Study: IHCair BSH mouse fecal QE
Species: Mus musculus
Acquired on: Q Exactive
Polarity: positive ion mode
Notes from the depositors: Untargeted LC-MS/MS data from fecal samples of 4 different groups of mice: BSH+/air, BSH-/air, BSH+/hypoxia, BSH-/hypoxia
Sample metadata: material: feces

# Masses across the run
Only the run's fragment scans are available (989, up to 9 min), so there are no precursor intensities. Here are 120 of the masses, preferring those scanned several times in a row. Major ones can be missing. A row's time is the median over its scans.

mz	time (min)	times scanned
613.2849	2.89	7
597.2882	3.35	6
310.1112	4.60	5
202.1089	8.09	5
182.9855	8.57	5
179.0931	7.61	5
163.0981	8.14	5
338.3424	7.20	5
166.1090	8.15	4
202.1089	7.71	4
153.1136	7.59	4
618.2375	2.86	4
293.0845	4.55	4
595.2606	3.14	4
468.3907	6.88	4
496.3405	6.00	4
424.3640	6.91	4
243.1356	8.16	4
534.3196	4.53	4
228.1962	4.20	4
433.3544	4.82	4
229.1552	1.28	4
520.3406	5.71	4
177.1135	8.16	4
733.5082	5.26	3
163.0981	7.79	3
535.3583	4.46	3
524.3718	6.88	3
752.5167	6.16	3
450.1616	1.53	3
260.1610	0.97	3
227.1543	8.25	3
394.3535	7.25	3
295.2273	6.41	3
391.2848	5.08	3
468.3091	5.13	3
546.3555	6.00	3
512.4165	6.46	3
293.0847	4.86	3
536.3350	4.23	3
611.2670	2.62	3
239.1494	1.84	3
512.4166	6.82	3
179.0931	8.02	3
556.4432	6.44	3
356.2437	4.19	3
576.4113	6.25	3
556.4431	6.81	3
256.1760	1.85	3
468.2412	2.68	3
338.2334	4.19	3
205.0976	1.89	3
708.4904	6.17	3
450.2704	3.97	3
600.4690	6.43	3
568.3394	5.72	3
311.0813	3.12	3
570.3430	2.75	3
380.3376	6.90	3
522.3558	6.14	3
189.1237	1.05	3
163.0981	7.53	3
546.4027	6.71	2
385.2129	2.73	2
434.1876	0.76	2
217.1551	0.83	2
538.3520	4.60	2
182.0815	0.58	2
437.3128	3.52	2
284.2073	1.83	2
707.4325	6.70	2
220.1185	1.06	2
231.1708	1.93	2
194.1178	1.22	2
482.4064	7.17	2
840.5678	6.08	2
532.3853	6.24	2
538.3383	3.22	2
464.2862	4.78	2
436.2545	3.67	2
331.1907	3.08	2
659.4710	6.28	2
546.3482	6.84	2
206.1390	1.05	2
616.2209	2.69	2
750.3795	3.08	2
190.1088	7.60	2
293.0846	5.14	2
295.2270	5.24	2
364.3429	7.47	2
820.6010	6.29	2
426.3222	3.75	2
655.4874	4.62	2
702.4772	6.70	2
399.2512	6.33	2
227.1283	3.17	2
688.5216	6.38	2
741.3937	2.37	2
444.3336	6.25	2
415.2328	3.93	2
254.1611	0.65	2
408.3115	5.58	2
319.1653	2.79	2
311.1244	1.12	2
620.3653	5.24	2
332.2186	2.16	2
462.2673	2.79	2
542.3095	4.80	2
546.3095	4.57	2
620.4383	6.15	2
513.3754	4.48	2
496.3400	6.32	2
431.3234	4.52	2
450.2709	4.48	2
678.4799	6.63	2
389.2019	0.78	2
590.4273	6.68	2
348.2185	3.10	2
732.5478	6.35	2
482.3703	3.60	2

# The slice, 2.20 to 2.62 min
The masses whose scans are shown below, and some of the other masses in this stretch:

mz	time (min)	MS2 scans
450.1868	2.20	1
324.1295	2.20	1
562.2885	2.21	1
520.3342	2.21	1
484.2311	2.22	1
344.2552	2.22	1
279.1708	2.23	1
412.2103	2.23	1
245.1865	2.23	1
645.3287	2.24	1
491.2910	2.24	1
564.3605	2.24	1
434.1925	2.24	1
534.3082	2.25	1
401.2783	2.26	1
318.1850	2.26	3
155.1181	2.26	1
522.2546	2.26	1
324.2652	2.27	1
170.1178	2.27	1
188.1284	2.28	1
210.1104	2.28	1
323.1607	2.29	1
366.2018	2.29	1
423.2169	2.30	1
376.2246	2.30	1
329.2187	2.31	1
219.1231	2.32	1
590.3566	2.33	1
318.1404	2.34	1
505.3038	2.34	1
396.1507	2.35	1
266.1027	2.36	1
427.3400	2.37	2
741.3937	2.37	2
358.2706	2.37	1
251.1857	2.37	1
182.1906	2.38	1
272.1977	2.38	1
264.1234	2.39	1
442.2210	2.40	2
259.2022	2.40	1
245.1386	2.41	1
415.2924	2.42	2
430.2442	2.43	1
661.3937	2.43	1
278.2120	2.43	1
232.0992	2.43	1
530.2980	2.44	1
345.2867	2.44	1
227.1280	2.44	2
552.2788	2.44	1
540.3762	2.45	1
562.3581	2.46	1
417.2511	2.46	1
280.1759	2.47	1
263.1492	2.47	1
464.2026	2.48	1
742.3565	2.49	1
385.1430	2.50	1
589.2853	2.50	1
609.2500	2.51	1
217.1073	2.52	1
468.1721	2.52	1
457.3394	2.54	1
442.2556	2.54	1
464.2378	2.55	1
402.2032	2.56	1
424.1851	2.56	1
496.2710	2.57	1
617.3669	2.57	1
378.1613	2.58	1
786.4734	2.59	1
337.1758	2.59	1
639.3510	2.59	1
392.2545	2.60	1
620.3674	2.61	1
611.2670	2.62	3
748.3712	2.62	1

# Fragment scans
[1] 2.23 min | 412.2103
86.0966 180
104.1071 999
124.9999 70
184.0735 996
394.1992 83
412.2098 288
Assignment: Tentatively the lipid LPC 9:1;O (C17H34NO8P, [M+H]+). (p = 0.75).
Peak assignments:
- 86.0966 = C5H12N+
- 104.1071 = C5H14NO+
- 124.9999 = C2H6O4P+
- 184.0735 = C5H15NO4P+
- 394.1992 = C17H33NO7P+ (loss of H2O)
- 412.2098 = C17H35NO8P+ precursor

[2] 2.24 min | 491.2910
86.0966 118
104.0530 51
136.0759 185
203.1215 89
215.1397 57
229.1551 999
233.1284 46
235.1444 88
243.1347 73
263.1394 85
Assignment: Formula candidates: C30H39N2O4+ 0.46. Low-mass fragments fit 136.0759 C8H10NO+, 86.0966 C5H12N+. Often a marker: 136.0759 (tyrosine immonium); isomers are possible.

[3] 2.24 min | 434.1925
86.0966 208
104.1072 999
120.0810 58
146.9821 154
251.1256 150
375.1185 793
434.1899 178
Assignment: Elutes with scan 1, and together they fit one molecule, C17H34NO8P, as [M+H]+ there and [M+Na]+ here. Tentatively the lipid LPC 9:1;O (C17H34NO8P, [M+Na]+). (p = 0.51).
Peak assignments:
- 86.0966 = C5H12N+
- 104.1072 = C5H14NO+
- 120.0810 = C8H10N+
- 146.9821 = C2H5NaO4P+
- 251.1256 = C12H20NaO4+
- 375.1185 = C14H25NaO8P+ (loss of C3H9N)
- 434.1899 = C17H34NNaO8P+ precursor

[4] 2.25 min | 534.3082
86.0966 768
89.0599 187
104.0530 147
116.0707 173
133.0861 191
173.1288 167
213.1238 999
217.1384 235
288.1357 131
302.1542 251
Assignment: Best ion formula, uncertain: C29H44NO8+. This spectrum alone may not be enough to confirm it.

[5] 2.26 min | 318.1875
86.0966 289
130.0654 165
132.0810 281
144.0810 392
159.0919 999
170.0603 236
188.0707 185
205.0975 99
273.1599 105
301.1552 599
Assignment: Low-mass fragments fit 144.0810 C10H10N+, 132.0810 C9H10N+, 130.0654 C9H8N+, 86.0966 C5H12N+. Often a marker: 130.0654 (indole methylene), 86.0966 (leucine or isoleucine immonium); isomers are possible.

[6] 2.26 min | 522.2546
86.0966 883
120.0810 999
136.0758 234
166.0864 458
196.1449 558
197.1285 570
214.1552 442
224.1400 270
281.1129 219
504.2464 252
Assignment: Ion C24H36N5O8+, likely [M+H]+ of C24H35N5O8; structure open. (p = 0.89). Likely class: Polypeptides.
Chance of each structure for C24H35N5O8 [M+H]+:
- 0.15 CC(C)CC(NC(=O)C(N)CCC(N)=O)C(=O)NC(CC(=O)O)C(=O)NC(Cc1ccccc1)C(=O)O (in silico)
- 0.05 CCC(C)C(NC(=O)C(N)CCC(N)=O)C(=O)NC(CC(=O)O)C(=O)NC(Cc1ccccc1)C(=O)O (in silico)
- 0.80 none of these
Peak assignments:
- 86.0966 = C5H12N+
- 120.0810 = C8H10N+
- 136.0758 = C8H10NO+
- 166.0864 = C9H12NO2+
- 196.1449 = C10H18N3O+
- 197.1285 = C10H17N2O2+
- 214.1552 = C10H20N3O2+
- 224.1400 = C11H18N3O2+
- 281.1129 = C13H17N2O5+
- 504.2464 = C24H34N5O7+ (loss of H2O)

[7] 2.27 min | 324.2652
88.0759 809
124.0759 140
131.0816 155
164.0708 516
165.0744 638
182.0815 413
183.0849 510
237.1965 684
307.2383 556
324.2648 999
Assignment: Best ion formula, uncertain: C18H34N3O2+. (p = 0.81).
Chance of each structure for C18H33N3O2 [M+H]+:
- 0.14 NC1CCC(CC2CCC(NC(=O)N3CCOCC3)CC2)CC1 (in silico)
- 0.86 none of these
Peak assignments:
- 88.0759 = C4H10NO+
- 124.0759 = C7H10NO+
- 131.0816 = C5H11N2O2+
- 164.0708 = C9H10NO2+
- 237.1965 = C14H25N2O+ (loss of C4H9NO)
- 307.2383 = C18H31N2O2+ (loss of NH3)
- 324.2648 = C18H34N3O2+ precursor

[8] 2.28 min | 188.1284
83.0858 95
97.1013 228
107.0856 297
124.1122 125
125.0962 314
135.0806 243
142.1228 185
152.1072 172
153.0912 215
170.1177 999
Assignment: [M+H]+ of C9H17NO3; best candidate, uncertain: 9-amino-9-oxononanoic acid, NC(=O)CCCCCCCC(=O)O. (p = 0.53). Likely class: Fatty Acyls.
Chance of each structure for C9H17NO3 [M+H]+:
- 0.53 9-amino-9-oxononanoic acid, NC(=O)CCCCCCCC(=O)O
- 0.07 8-amino-7-oxononanoic acid, CC(N)C(=O)CCCCCC(=O)O
- 0.05 8-amino-2-methyl-8-oxooctanoic acid, CC(CCCCCC(N)=O)C(=O)O
- 0.35 none of these
Peak assignments:
- 83.0858 = C6H11+
- 97.1013 = C7H13+ (loss of C2H5NO3)
- 107.0856 = C8H11+
- 124.1122 = C8H14N+ (loss of CH2O2 + H2O)
- 125.0962 = C8H13O+ (loss of CH5NO2)
- 135.0806 = C9H11O+ (loss of 2 H2O + NH3)
- 142.1228 = C8H16NO+ (loss of CH2O2)
- 152.1072 = C9H14NO+ (loss of 2 H2O)
- 153.0912 = C9H13O2+ (loss of H2O + NH3)
- 170.1177 = C9H16NO2+ (loss of H2O)

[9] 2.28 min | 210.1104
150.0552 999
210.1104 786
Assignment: Appears at about the same time as scan 8, and together they fit one molecule, C9H17NO3, as [M+H]+ there and [M+Na]+ here. The ion is then C9H17NNaO3+.

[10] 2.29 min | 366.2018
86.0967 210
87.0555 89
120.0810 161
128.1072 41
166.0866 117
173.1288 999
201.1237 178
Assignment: Tentatively Ser-Leu-Phe, CC(C)CC(NC(=O)C(N)CO)C(=O)NC(Cc1ccccc1)C(=O)O or a related isomer (C18H27N3O5, [M+H]+). (p = 0.53). Likely class: Polypeptides.
Chance of each structure for C18H27N3O5 [M+H]+:
- 0.26 Ser-Leu-Phe, CC(C)CC(NC(=O)C(N)CO)C(=O)NC(Cc1ccccc1)C(=O)O
- 0.07 Ser-Ile-Phe, CCC(C)C(NC(=O)C(N)CO)C(=O)NC(Cc1ccccc1)C(=O)O
- 0.67 none of these
Peak assignments:
- 86.0967 = C5H12N+
- 87.0555 = C3H7N2O+
- 120.0810 = C8H10N+
- 128.1072 = C7H14NO+
- 166.0866 = C9H12NO2+
- 173.1288 = C8H17N2O2+
- 201.1237 = C9H17N2O3+

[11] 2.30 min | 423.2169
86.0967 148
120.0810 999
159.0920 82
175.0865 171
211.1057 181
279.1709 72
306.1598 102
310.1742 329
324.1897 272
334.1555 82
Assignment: Formula candidates: C18H35N2O7S+ 0.15. Low-mass fragments fit 159.0920 C10H11N2+, 120.0810 C8H10N+, 86.0967 C5H12N+. Often a marker: 120.0810 (phenylalanine immonium); isomers are possible.

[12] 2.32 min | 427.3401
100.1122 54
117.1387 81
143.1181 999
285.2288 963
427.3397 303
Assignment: Best ion formula, uncertain: C21H43N6O3+. (p = 0.64).
Chance of each structure for C21H42N6O3 [M+H]+:
- 0.14 O=C1NCCCCCCNC(=O)NCCCCCCNC(=O)NCCCCCCN1 (in silico)
- 0.86 none of these
Peak assignments:
- 100.1122 = C6H14N+
- 117.1387 = C6H17N2+
- 143.1181 = C7H15N2O+
- 285.2288 = C14H29N4O2+
- 427.3397 = C21H43N6O3+ precursor

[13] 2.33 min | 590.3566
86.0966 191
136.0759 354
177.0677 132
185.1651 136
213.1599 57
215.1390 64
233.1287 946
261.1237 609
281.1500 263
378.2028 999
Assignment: Ion C30H48N5O7+, likely [M+H]+ of C30H47N5O7; structure open. (p = 0.87). Likely class: Polypeptides.
Peak assignments:
- 86.0966 = C5H12N+
- 136.0759 = C8H10NO+
- 185.1651 = C10H21N2O+
- 213.1599 = C11H21N2O2+
- 215.1390 = C10H19N2O3+
- 233.1287 = C13H17N2O2+
- 261.1237 = C14H17N2O3+
- 281.1500 = C14H21N2O4+
- 378.2028 = C19H28N3O5+

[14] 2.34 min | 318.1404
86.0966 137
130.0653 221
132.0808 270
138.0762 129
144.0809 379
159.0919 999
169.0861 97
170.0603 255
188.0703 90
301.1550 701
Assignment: Mass differences fit C6H12O6 to 138.0762. Low-mass fragments fit 159.0919 C10H11N2+, 86.0966 C5H12N+. Often a marker: 159.0919 (tryptophan immonium); isomers are possible.

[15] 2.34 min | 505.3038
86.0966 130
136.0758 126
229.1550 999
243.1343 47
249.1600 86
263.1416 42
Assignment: Tentatively CCC(C)C(NC(=O)C1CCCN1C(=O)C(NC(=O)C(N)Cc1ccc(O)cc1)C(C)CC)C(=O)O or a related isomer (C26H40N4O6, [M+H]+). (p = 0.52).
Chance of each structure for C26H40N4O6 [M+H]+:
- 0.38 CCC(C)C(NC(=O)C1CCCN1C(=O)C(NC(=O)C(N)Cc1ccc(O)cc1)C(C)CC)C(=O)O
- 0.03 CCC(C)C(NC(=O)C1CCCN1C(=O)C(CC(C)C)NC(=O)C(N)Cc1ccc(O)cc1)C(=O)O (in silico)
- 0.03 CCC(C)C(NC(=O)C(N)Cc1ccc(O)cc1)C(=O)N1CCCC1C(=O)NC(CC(C)C)C(=O)O (in silico)
- 0.56 none of these
Peak assignments:
- 86.0966 = C5H12N+
- 136.0758 = C8H10NO+
- 229.1550 = C11H21N2O3+
- 243.1343 = C11H19N2O4+
- 249.1600 = C14H21N2O2+

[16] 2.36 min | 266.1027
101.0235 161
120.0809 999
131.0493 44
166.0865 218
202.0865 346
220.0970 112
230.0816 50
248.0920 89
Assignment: Likely N-succinyl-phenylalanine, O=C(O)CCC(=O)NC(Cc1ccccc1)C(=O)O (C13H15NO5, [M+H]+). (p = 0.74). Likely class: Carboxylic acids and derivatives.
Chance of each structure for C13H15NO5 [M+H]+:
- 0.74 N-succinyl-phenylalanine, O=C(O)CCC(=O)NC(Cc1ccccc1)C(=O)O
- 0.26 none of these
Peak assignments:
- 101.0235 = C4H5O3+ from *C(=O)CCC(=O)O
- 120.0809 = C8H10N+ phenylalanine immonium
- 131.0493 = C9H7O+
- 166.0865 = C9H12NO2+ from *NC(Cc1ccccc1)C(=O)O
- 202.0865 = C12H12NO2+ (loss of CH2O2 + H2O)
- 220.0970 = C12H14NO3+ (loss of CH2O2)
- 230.0816 = C13H12NO3+ (loss of 2 H2O)
- 248.0920 = C13H14NO4+ (loss of H2O)

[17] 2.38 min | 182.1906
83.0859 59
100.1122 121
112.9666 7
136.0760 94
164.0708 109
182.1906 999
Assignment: The ion is C12H24N+.

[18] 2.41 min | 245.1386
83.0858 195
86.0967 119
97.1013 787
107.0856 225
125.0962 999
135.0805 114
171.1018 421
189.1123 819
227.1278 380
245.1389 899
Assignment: Mass differences fit H2O to 227.1278, C6H10O5 to 83.0858. Low-mass fragments fit 171.1018 C9H15O3+, 125.0962 C8H13O+, 107.0856 C8H11+, 97.1013 C7H13+, 86.0967 C5H12N+, 83.0858 C6H11+.

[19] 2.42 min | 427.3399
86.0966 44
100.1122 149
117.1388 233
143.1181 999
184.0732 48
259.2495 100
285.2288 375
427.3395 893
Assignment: Best ion formula, uncertain: C21H43N6O3+. (p = 0.64).
Chance of each structure for C21H42N6O3 [M+H]+:
- 0.14 O=C1NCCCCCCNC(=O)NCCCCCCNC(=O)NCCCCCCN1 (in silico)
- 0.86 none of these
Peak assignments:
- 86.0966 = C5H12N+
- 100.1122 = C6H14N+
- 117.1388 = C6H17N2+
- 143.1181 = C7H15N2O+
- 259.2495 = C13H31N4O+
- 285.2288 = C14H29N4O2+
- 427.3395 = C21H43N6O3+ precursor

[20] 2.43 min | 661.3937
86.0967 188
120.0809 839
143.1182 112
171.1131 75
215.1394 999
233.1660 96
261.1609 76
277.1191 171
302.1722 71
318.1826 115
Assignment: Ion C33H53N6O8+, likely [M+H]+ of C33H52N6O8; structure open. (p = 0.90). Likely class: Polypeptides. A better scan would help confirm this.
Chance of each structure for C33H52N6O8 [M+H]+:
- 0.12 CC(C)CC(NC(=O)C(N)Cc1ccccc1)C(=O)NC(C(=O)NC(CO)C(=O)N1CCCC1C(=O)NC(C(=O)O)C(C)C)C(C)C (in silico)
- 0.88 none of these
Peak assignments:
- 86.0967 = C5H12N+
- 120.0809 = C8H10N+
- 143.1182 = C7H15N2O+
- 171.1131 = C8H15N2O2+
- 215.1394 = C10H19N2O3+
- 233.1660 = C14H21N2O+
- 261.1609 = C15H21N2O2+
- 302.1722 = C13H24N3O5+
- 318.1826 = C17H24N3O3+

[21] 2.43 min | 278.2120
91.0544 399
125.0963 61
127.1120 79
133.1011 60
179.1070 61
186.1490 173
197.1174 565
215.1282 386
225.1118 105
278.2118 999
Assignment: Ion C17H28NO2+, likely [M]+ of C17H28NO2; structure open.

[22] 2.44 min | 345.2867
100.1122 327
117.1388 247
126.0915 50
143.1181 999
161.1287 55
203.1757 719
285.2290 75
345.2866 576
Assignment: Formula candidates: C17H37N4O3+ 0.79. The first would be C17H36N4O3 as [M+H]+. Under C17H37N4O3+: assigned ions: 285.2290 C14H29N4O2+, 203.1757 C10H23N2O2+, 161.1287 C7H17N2O2+, 143.1181 C7H15N2O+, 126.0915 C7H12NO+, 117.1388 C6H17N2+, 100.1122 C6H14N+.

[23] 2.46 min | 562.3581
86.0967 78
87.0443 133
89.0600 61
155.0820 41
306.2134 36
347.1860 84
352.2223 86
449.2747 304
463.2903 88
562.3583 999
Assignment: Best ion formula, uncertain: C27H49N5NaO6+. (p = 0.76).
Peak assignments:
- 86.0967 = C5H12N+
- 87.0443 = C4H7O2+
- 155.0820 = C7H11N2O2+
- 306.2134 = C12H28N5O4+
- 347.1860 = C20H27O5+
- 449.2747 = C21H38N4NaO5+
- 463.2903 = C22H40N4NaO5+ (loss of C5H9NO)
- 562.3583 = C27H49N5NaO6+ precursor

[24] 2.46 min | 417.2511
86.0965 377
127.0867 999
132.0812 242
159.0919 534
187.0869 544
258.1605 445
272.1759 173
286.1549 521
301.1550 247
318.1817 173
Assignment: Tentatively CC(C)CC(NC(=O)C(N)C(C)C)C(=O)NC(Cc1c[nH]c2ccccc12)C(=O)O or a related isomer (C22H32N4O4, [M+H]+). (p = 0.52).
Peak assignments:
- 86.0965 = C5H12N+
- 127.0867 = C6H11N2O+
- 132.0812 = C9H10N+
- 159.0919 = C10H11N2+
- 187.0869 = C11H11N2O+
- 258.1605 = C15H20N3O+
- 272.1759 = C16H22N3O+
- 286.1549 = C16H20N3O2+
- 301.1550 = C17H21N2O3+
- 318.1817 = C17H24N3O3+ (loss of C5H9NO)

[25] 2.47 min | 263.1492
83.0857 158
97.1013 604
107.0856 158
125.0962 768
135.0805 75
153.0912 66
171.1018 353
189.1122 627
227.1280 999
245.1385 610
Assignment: Probably MG 9:1;O2, C12H22O6, as [M+H]+. (p = 0.76).
Peak assignments:
- 83.0857 = C6H11+
- 97.1013 = C7H13+
- 107.0856 = C8H11+
- 125.0962 = C8H13O+
- 135.0805 = C9H11O+
- 153.0912 = C9H13O2+
- 171.1018 = C9H15O3+ (loss of C3H8O3)
- 189.1122 = C9H17O4+ (loss of C3H6O2)
- 227.1280 = C12H19O4+ (loss of 2 H2O)
- 245.1385 = C12H21O5+ (loss of H2O)

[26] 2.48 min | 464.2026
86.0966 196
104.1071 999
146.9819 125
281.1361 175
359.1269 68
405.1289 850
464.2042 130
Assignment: Ion C18H36NNaO9P+, likely [M+Na]+ of C18H36NO9P; structure open. (p = 0.85). Likely class: Glycerophospholipids. This ion alone may not settle the call.
Peak assignments:
- 86.0966 = C5H12N+
- 104.1071 = C5H14NO+
- 146.9819 = C2H5NaO4P+
- 281.1361 = C13H22NaO5+
- 359.1269 = C16H24O7P+
- 405.1289 = C15H27NaO9P+ (loss of C3H9N)
- 464.2042 = C18H36NNaO9P+ precursor

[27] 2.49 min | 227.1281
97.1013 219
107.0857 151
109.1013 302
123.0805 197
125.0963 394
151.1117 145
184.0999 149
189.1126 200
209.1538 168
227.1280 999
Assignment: Elutes with scan 25, and together they fit one molecule, C12H22O6, as [M+H]+ there and [M+H-2H2O]+ here. So this ion is probably C12H19O4+.
Chance of each structure for C12H18O4 [M+H]+:
- 0.13 C#CCOC(=O)CCCCCCCC(=O)O (in silico)
- 0.87 none of these
Peak assignments:
- 97.1013 = C7H13+
- 107.0857 = C8H11+
- 109.1013 = C8H13+
- 123.0805 = C8H11O+
- 125.0963 = C8H13O+
- 151.1117 = C10H15O+ (loss of C2H4O3)
- 189.1126 = C9H17O4+ (loss of C3H2)
- 227.1280 = C12H19O4+ precursor

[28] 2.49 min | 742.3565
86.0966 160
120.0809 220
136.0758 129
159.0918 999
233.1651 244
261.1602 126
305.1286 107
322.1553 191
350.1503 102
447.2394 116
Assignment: Ion C39H48N7O8+, likely [M+H]+ of C39H47N7O8; structure open. (p = 0.99).
Peak assignments:
- 86.0966 = C5H12N+
- 120.0809 = C8H10N+
- 136.0758 = C8H10NO+
- 159.0918 = C10H11N2+
- 233.1651 = C14H21N2O+
- 261.1602 = C15H21N2O2+
- 305.1286 = C19H17N2O2+
- 322.1553 = C19H20N3O2+
- 350.1503 = C20H20N3O3+

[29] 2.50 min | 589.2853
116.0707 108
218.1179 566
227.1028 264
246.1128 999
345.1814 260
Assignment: Best ion formula, uncertain: C29H41N4O9+. (p = 0.69).
Peak assignments:
- 116.0707 = C5H10NO2+
- 218.1179 = C13H16NO2+
- 227.1028 = C10H15N2O4+
- 246.1128 = C14H16NO3+
- 345.1814 = C19H25N2O4+

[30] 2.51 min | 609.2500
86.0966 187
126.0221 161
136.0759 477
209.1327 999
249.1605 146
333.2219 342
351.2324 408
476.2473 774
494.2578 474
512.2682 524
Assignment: Best ion formula, uncertain: C26H45N2O10S2+. (p = 0.76). Likely class: Steroids and steroid derivatives.
Chance of each structure for C26H41NO10S2 [M+NH4]+:
- 0.11 CC(CCC(=O)NCCS(=O)(=O)O)C1CCC2C3C(=O)CC4CC(=O)CCC4(C)C3CC(OS(=O)(=O)O)C12C (in silico)
- 0.04 CC(CCC(=O)NCCS(=O)(=O)O)C1CCC2C3C(OS(=O)(=O)O)CC4=CC(=O)CCC4(C)C3CC(O)C12C (in silico)
- 0.85 none of these
Peak assignments:
- 86.0966 = C5H12N+
- 126.0221 = C2H8NO3S+
- 136.0759 = C8H10NO+
- 249.1605 = C14H21N2O2+
- 512.2682 = C26H42NO7S+ (loss of H3NO3S)

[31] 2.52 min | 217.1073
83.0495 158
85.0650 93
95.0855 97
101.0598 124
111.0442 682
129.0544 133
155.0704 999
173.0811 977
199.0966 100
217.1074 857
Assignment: The ion is C10H17O5+. (p = 0.99).
Peak assignments:
- 83.0495 = C5H7O+
- 85.0650 = C5H9O+
- 95.0855 = C7H11+
- 101.0598 = C5H9O2+
- 111.0442 = C6H7O2+
- 129.0544 = C6H9O3+ (loss of C4H8O2)
- 155.0704 = C8H11O3+ (loss of C2H6O2)
- 173.0811 = C8H13O4+ (loss of C2H4O)
- 199.0966 = C10H15O4+ (loss of H2O)
- 217.1074 = C10H17O5+ precursor

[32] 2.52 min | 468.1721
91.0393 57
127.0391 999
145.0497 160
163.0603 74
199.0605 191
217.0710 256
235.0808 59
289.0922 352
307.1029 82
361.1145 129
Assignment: Best ion formula, uncertain: C18H30NO13+. (p = 0.76).
Peak assignments:
- 91.0393 = C3H7O3+
- 127.0391 = C6H7O3+
- 145.0497 = C6H9O4+
- 163.0603 = C6H11O5+
- 199.0605 = C9H11O5+
- 217.0710 = C9H13O6+
- 235.0808 = C9H15O7+
- 289.0922 = C12H17O8+
- 307.1029 = C12H19O9+
- 361.1145 = C15H21O10+

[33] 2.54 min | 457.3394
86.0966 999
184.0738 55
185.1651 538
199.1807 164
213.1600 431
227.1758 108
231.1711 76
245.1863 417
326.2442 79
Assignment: Ion C23H45N4O5+, likely [M+H]+ of C23H44N4O5; structure open. (p = 0.98).
Peak assignments:
- 86.0966 = C5H12N+
- 185.1651 = C10H21N2O+
- 199.1807 = C11H23N2O+
- 213.1600 = C11H21N2O2+
- 227.1758 = C12H23N2O2+
- 231.1711 = C11H23N2O3+
- 245.1863 = C12H25N2O3+
- 326.2442 = C17H32N3O3+

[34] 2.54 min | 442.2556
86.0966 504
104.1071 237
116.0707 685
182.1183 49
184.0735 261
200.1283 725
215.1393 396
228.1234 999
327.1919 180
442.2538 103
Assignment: Ion C21H36N3O7+, likely [M+H]+ of C21H35N3O7; structure open. (p = 0.98). Likely class: Carboxylic acids and derivatives.
Chance of each structure for C21H35N3O7 [M+H]+:
- 0.07 CC(C)CC(NC(=O)CCCC(=O)O)C(=O)NC(C(=O)N1CCCC1C(=O)O)C(C)C (in silico)
- 0.04 CCC(C)C(NC(=O)CCCC(=O)O)C(=O)NC(C(=O)N1CCCC1C(=O)O)C(C)C (in silico)
- 0.04 COC(=O)CCC(=O)NC(CC(C)C)C(=O)NC(C(=O)N1CCCC1C(=O)O)C(C)C
- 0.85 none of these
Peak assignments:
- 86.0966 = C5H12N+
- 104.1071 = C5H14NO+
- 116.0707 = C5H10NO2+
- 182.1183 = C10H16NO2+
- 200.1283 = C10H18NO3+
- 215.1393 = C10H19N2O3+
- 228.1234 = C11H18NO4+
- 327.1919 = C16H27N2O5+
- 442.2538 = C21H36N3O7+ precursor

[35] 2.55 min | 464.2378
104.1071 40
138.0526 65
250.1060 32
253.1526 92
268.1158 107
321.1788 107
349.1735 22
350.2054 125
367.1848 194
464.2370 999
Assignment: Appears at about the same time as scan 34, and the two masses fit one molecule, C21H35N3O7, as [M+H]+ there and [M+Na]+ here. The ion is then C21H35N3NaO7+.
Chance of each structure for C21H35N3O7 [M+Na]+:
- 0.17 CC(C)CC(NC(=O)CCCC(=O)O)C(=O)NC(C(=O)N1CCCC1C(=O)O)C(C)C (in silico)
- 0.04 COC(=O)CCC(=O)NC(CC(C)C)C(=O)NC(C(=O)N1CCCC1C(=O)O)C(C)C
- 0.03 CCC(C)C(NC(=O)CCCC(=O)O)C(=O)NC(C(=O)N1CCCC1C(=O)O)C(C)C (in silico)
- 0.76 none of these
Peak assignments:
- 104.1071 = C5H14NO+
- 138.0526 = C5H9NNaO2+
- 250.1060 = C11H17NNaO4+
- 253.1526 = C11H22N2NaO3+
- 268.1158 = C11H19NNaO5+
- 321.1788 = C15H26N2NaO4+
- 349.1735 = C16H26N2NaO5+
- 350.2054 = C16H29N3NaO4+
- 367.1848 = C16H28N2NaO6+ (loss of C5H7NO)
- 464.2370 = C21H35N3NaO7+ precursor

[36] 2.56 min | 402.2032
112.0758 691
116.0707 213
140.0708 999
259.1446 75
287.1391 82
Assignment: Ion C21H28N3O5+, likely [M+H]+ of C21H27N3O5; structure open. (p = 1.00). Likely class: Polypeptides.
Chance of each structure for C21H27N3O5 [M+H]+:
- 0.20 CC(=O)N1CCCC1C(=O)NC(Cc1ccccc1)C(=O)N1CCCC1C(=O)O (in silico)
- 0.80 none of these
Peak assignments:
- 112.0758 = C6H10NO+
- 116.0707 = C5H10NO2+
- 140.0708 = C7H10NO2+
- 259.1446 = C15H19N2O2+
- 287.1391 = C16H19N2O3+

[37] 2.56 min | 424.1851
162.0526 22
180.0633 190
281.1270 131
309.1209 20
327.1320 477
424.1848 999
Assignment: Elutes with scan 36, and the two masses fit one molecule, C21H27N3O5, as [M+H]+ there and [M+Na]+ here. So this ion is probably C21H27N3NaO5+.
Chance of each structure for C21H27N3O5 [M+Na]+:
- 0.21 CC(=O)N1CCCC1C(=O)NC(Cc1ccccc1)C(=O)N1CCCC1C(=O)O (in silico)
- 0.79 none of these
Peak assignments:
- 162.0526 = C7H9NNaO2+
- 180.0633 = C7H11NNaO3+
- 281.1270 = C15H18N2NaO2+
- 309.1209 = C16H18N2NaO3+
- 327.1320 = C16H20N2NaO4+ (loss of C5H7NO)
- 424.1848 = C21H27N3NaO5+ precursor

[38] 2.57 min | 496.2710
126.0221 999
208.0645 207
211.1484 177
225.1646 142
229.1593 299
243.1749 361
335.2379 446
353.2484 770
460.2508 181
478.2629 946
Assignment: The ion is C26H42NO6S+. (p = 1.00). Likely class: Steroids and steroid derivatives.
Peak assignments:
- 126.0221 = C2H8NO3S+
- 208.0645 = C7H14NO4S+
- 211.1484 = C16H19+
- 225.1646 = C17H21+
- 229.1593 = C16H21O+
- 243.1749 = C17H23O+
- 335.2379 = C24H31O+
- 353.2484 = C24H33O2+
- 460.2508 = C26H38NO4S+ (loss of 2 H2O)
- 478.2629 = C26H40NO5S+ (loss of H2O)

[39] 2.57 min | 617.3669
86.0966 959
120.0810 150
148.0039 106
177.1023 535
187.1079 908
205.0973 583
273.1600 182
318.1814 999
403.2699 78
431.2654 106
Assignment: Ion C31H49N6O7+, likely [M+H]+ of C31H48N6O7; structure open. (p = 0.93).
Peak assignments:
- 86.0966 = C5H12N+
- 120.0810 = C8H10N+
- 177.1023 = C10H13N2O+
- 187.1079 = C8H15N2O3+
- 205.0973 = C11H13N2O2+
- 273.1600 = C16H21N2O2+
- 318.1814 = C17H24N3O3+
- 431.2654 = C23H35N4O4+

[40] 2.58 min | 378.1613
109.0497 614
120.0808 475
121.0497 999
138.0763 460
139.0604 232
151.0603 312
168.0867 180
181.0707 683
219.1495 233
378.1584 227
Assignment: Low-mass fragments fit 151.0603 C5H11O5+, 121.0497 C4H9O4+, 120.0808 C8H10N+, 109.0497 C3H9O4+. Often a marker: 120.0808 (phenylalanine immonium); isomers are possible.

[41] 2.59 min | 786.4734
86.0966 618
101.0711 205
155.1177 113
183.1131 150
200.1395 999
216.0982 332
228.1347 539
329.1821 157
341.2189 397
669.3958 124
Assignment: Ion C35H64N9O11+, likely [M+H]+ of C35H63N9O11; structure open. (p = 0.92).
Peak assignments:
- 86.0966 = C5H12N+
- 101.0711 = C4H9N2O+
- 155.1177 = C8H15N2O+
- 183.1131 = C9H15N2O2+
- 200.1395 = C9H18N3O2+
- 216.0982 = C8H14N3O4+
- 228.1347 = C10H18N3O3+

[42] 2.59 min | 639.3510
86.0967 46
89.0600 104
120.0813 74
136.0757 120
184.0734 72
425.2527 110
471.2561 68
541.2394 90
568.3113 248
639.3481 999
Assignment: Comes out with scan 39, and the two masses fit one molecule, C31H48N6O7, as [M+H]+ there and [M+Na]+ here. So this ion is probably C31H48N6NaO7+.
Peak assignments:
- 86.0967 = C5H12N+
- 120.0813 = C8H10N+
- 136.0757 = C8H10NO+
- 541.2394 = C24H34N6NaO7+ (loss of C7H14)
- 568.3113 = C28H43N5NaO6+ (loss of C3H5NO)
- 639.3481 = C31H48N6NaO7+ precursor

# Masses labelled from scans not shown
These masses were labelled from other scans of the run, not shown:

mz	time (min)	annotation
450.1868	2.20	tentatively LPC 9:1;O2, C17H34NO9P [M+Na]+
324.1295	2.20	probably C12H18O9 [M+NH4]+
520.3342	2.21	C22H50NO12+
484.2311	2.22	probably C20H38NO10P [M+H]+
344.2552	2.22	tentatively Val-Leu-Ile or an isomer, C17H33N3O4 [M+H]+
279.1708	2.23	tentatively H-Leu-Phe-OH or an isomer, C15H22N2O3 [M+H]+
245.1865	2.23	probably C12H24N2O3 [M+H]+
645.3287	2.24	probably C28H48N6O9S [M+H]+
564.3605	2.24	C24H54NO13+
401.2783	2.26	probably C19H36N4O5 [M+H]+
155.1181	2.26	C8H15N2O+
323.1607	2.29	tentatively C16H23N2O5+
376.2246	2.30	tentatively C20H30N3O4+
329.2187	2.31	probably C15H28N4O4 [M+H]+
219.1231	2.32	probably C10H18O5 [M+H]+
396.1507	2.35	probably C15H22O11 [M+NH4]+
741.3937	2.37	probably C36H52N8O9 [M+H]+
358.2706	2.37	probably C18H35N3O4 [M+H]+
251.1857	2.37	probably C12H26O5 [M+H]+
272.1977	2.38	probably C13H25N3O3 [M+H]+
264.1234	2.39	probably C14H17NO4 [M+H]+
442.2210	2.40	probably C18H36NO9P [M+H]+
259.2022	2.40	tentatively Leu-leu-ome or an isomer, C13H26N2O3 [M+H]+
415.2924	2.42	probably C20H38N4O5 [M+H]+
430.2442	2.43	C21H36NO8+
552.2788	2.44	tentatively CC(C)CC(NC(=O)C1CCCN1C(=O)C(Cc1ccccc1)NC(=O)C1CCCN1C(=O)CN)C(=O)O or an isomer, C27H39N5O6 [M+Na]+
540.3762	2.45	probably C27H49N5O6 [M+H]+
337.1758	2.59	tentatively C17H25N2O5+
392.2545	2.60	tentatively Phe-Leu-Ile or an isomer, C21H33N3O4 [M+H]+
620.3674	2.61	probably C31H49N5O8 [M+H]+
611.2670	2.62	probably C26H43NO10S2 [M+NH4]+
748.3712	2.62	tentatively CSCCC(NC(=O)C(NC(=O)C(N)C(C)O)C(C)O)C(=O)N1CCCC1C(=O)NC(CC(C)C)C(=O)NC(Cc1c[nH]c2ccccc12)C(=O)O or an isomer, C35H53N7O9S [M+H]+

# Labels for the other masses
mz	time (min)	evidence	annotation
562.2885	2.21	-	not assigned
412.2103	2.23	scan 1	tentatively LPC 9:1;O, C17H34NO8P [M+H]+
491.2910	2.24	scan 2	not assigned
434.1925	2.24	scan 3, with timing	probably [M+Na]+ of the molecule that gives 412.2103 (tentatively LPC 9:1;O)
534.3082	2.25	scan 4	tentatively C29H44NO8+
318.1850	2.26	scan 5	not assigned
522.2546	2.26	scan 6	probably C24H35N5O8 [M+H]+
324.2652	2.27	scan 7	tentatively C18H34N3O2+
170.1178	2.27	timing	probably [M+H-H2O]+ of the molecule that gives 188.1284 (tentatively 9-amino-9-oxononanoic acid)
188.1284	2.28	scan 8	tentatively 9-amino-9-oxononanoic acid, C9H17NO3 [M+H]+
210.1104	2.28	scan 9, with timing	probably [M+Na]+ of the molecule that gives 188.1284 (tentatively 9-amino-9-oxononanoic acid)
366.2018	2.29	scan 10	tentatively Ser-Leu-Phe or an isomer, C18H27N3O5 [M+H]+
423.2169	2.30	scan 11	not assigned
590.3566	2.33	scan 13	probably C30H47N5O7 [M+H]+
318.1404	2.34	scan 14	not assigned
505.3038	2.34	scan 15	tentatively CCC(C)C(NC(=O)C1CCCN1C(=O)C(NC(=O)C(N)Cc1ccc(O)cc1)C(C)CC)C(=O)O or an isomer, C26H40N4O6 [M+H]+
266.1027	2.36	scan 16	likely N-succinyl-phenylalanine, C13H15NO5 [M+H]+
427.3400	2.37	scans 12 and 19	tentatively C21H43N6O3+
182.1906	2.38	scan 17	probably C12H24N+
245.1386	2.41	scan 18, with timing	probably [M+H-H2O]+ of the molecule that gives 263.1492 (likely MG 9:1;O2)
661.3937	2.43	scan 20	probably C33H52N6O8 [M+H]+
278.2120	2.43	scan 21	probably C17H28NO2 [M]+
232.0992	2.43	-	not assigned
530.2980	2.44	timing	probably [M+H]+ of the molecule that gives 552.2788 (C27H39N5O6)
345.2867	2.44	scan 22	not assigned
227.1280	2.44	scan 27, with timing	probably [M+H-2H2O]+ of the molecule that gives 263.1492 (likely MG 9:1;O2)
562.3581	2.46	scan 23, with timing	probably [M+Na]+ of the molecule that gives 540.3762 (C27H49N5O6)
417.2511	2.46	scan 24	tentatively CC(C)CC(NC(=O)C(N)C(C)C)C(=O)NC(Cc1c[nH]c2ccccc12)C(=O)O or an isomer, C22H32N4O4 [M+H]+
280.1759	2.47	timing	probably [M+NH4]+ of the molecule that gives 263.1492 (likely MG 9:1;O2)
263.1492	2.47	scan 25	likely MG 9:1;O2, C12H22O6 [M+H]+
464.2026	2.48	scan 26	probably C18H36NO9P [M+Na]+
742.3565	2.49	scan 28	probably C39H47N7O8 [M+H]+
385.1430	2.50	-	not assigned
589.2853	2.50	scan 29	tentatively C29H41N4O9+
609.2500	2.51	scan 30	tentatively C26H45N2O10S2+
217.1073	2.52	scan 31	C10H17O5+
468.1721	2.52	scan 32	tentatively C18H30NO13+
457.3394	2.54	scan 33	probably C23H44N4O5 [M+H]+
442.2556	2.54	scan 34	probably C21H35N3O7 [M+H]+
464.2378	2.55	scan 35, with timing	probably [M+Na]+ of the molecule that gives 442.2556 (C21H35N3O7)
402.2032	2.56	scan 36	probably C21H27N3O5 [M+H]+
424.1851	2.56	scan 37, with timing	probably [M+Na]+ of the molecule that gives 402.2032 (C21H27N3O5)
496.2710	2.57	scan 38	C26H42NO6S+
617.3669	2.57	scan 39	probably C31H48N6O7 [M+H]+
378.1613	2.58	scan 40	not assigned
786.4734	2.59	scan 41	probably C35H63N9O11 [M+H]+
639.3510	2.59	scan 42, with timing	probably [M+Na]+ of the molecule that gives 617.3669 (C31H48N6O7)

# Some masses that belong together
- At 2.23 min, 2 masses probably come from one molecule, tentatively LPC 9:1;O (C17H34NO8P): 412.2103 [M+H]+ and 434.1925 [M+Na]+.
- At 2.28 min, 3 masses probably come from one molecule, tentatively 9-amino-9-oxononanoic acid (C9H17NO3): 188.1284 [M+H]+, 210.1104 [M+Na]+ and 170.1178 [M+H-H2O]+.
- At 2.44 min, 2 masses probably come from one molecule, tentatively CC(C)CC(NC(=O)C1CCCN1C(=O)C(Cc1ccccc1)NC(=O)C1CCCN1C(=O)CN)C(=O)O or an isomer (C27H39N5O6): 552.2788 [M+Na]+ and 530.2980 [M+H]+.
- At 2.45 min, 2 masses probably come from one molecule, C27H49N5O6: 540.3762 [M+H]+ and 562.3581 [M+Na]+.
- At 2.47 min, 4 masses probably come from one molecule, likely MG 9:1;O2 (C12H22O6): 263.1492 [M+H]+, 280.1759 [M+NH4]+, 245.1386 [M+H-H2O]+ and 227.1280 [M+H-2H2O]+.
- At 2.54 min, 2 masses probably come from one molecule, C21H35N3O7: 442.2556 [M+H]+ and 464.2378 [M+Na]+.
- At 2.56 min, 2 masses probably come from one molecule, C21H27N3O5: 402.2032 [M+H]+ and 424.1851 [M+Na]+.
- At 2.57 min, 2 masses probably come from one molecule, C31H48N6O7: 617.3669 [M+H]+ and 639.3510 [M+Na]+.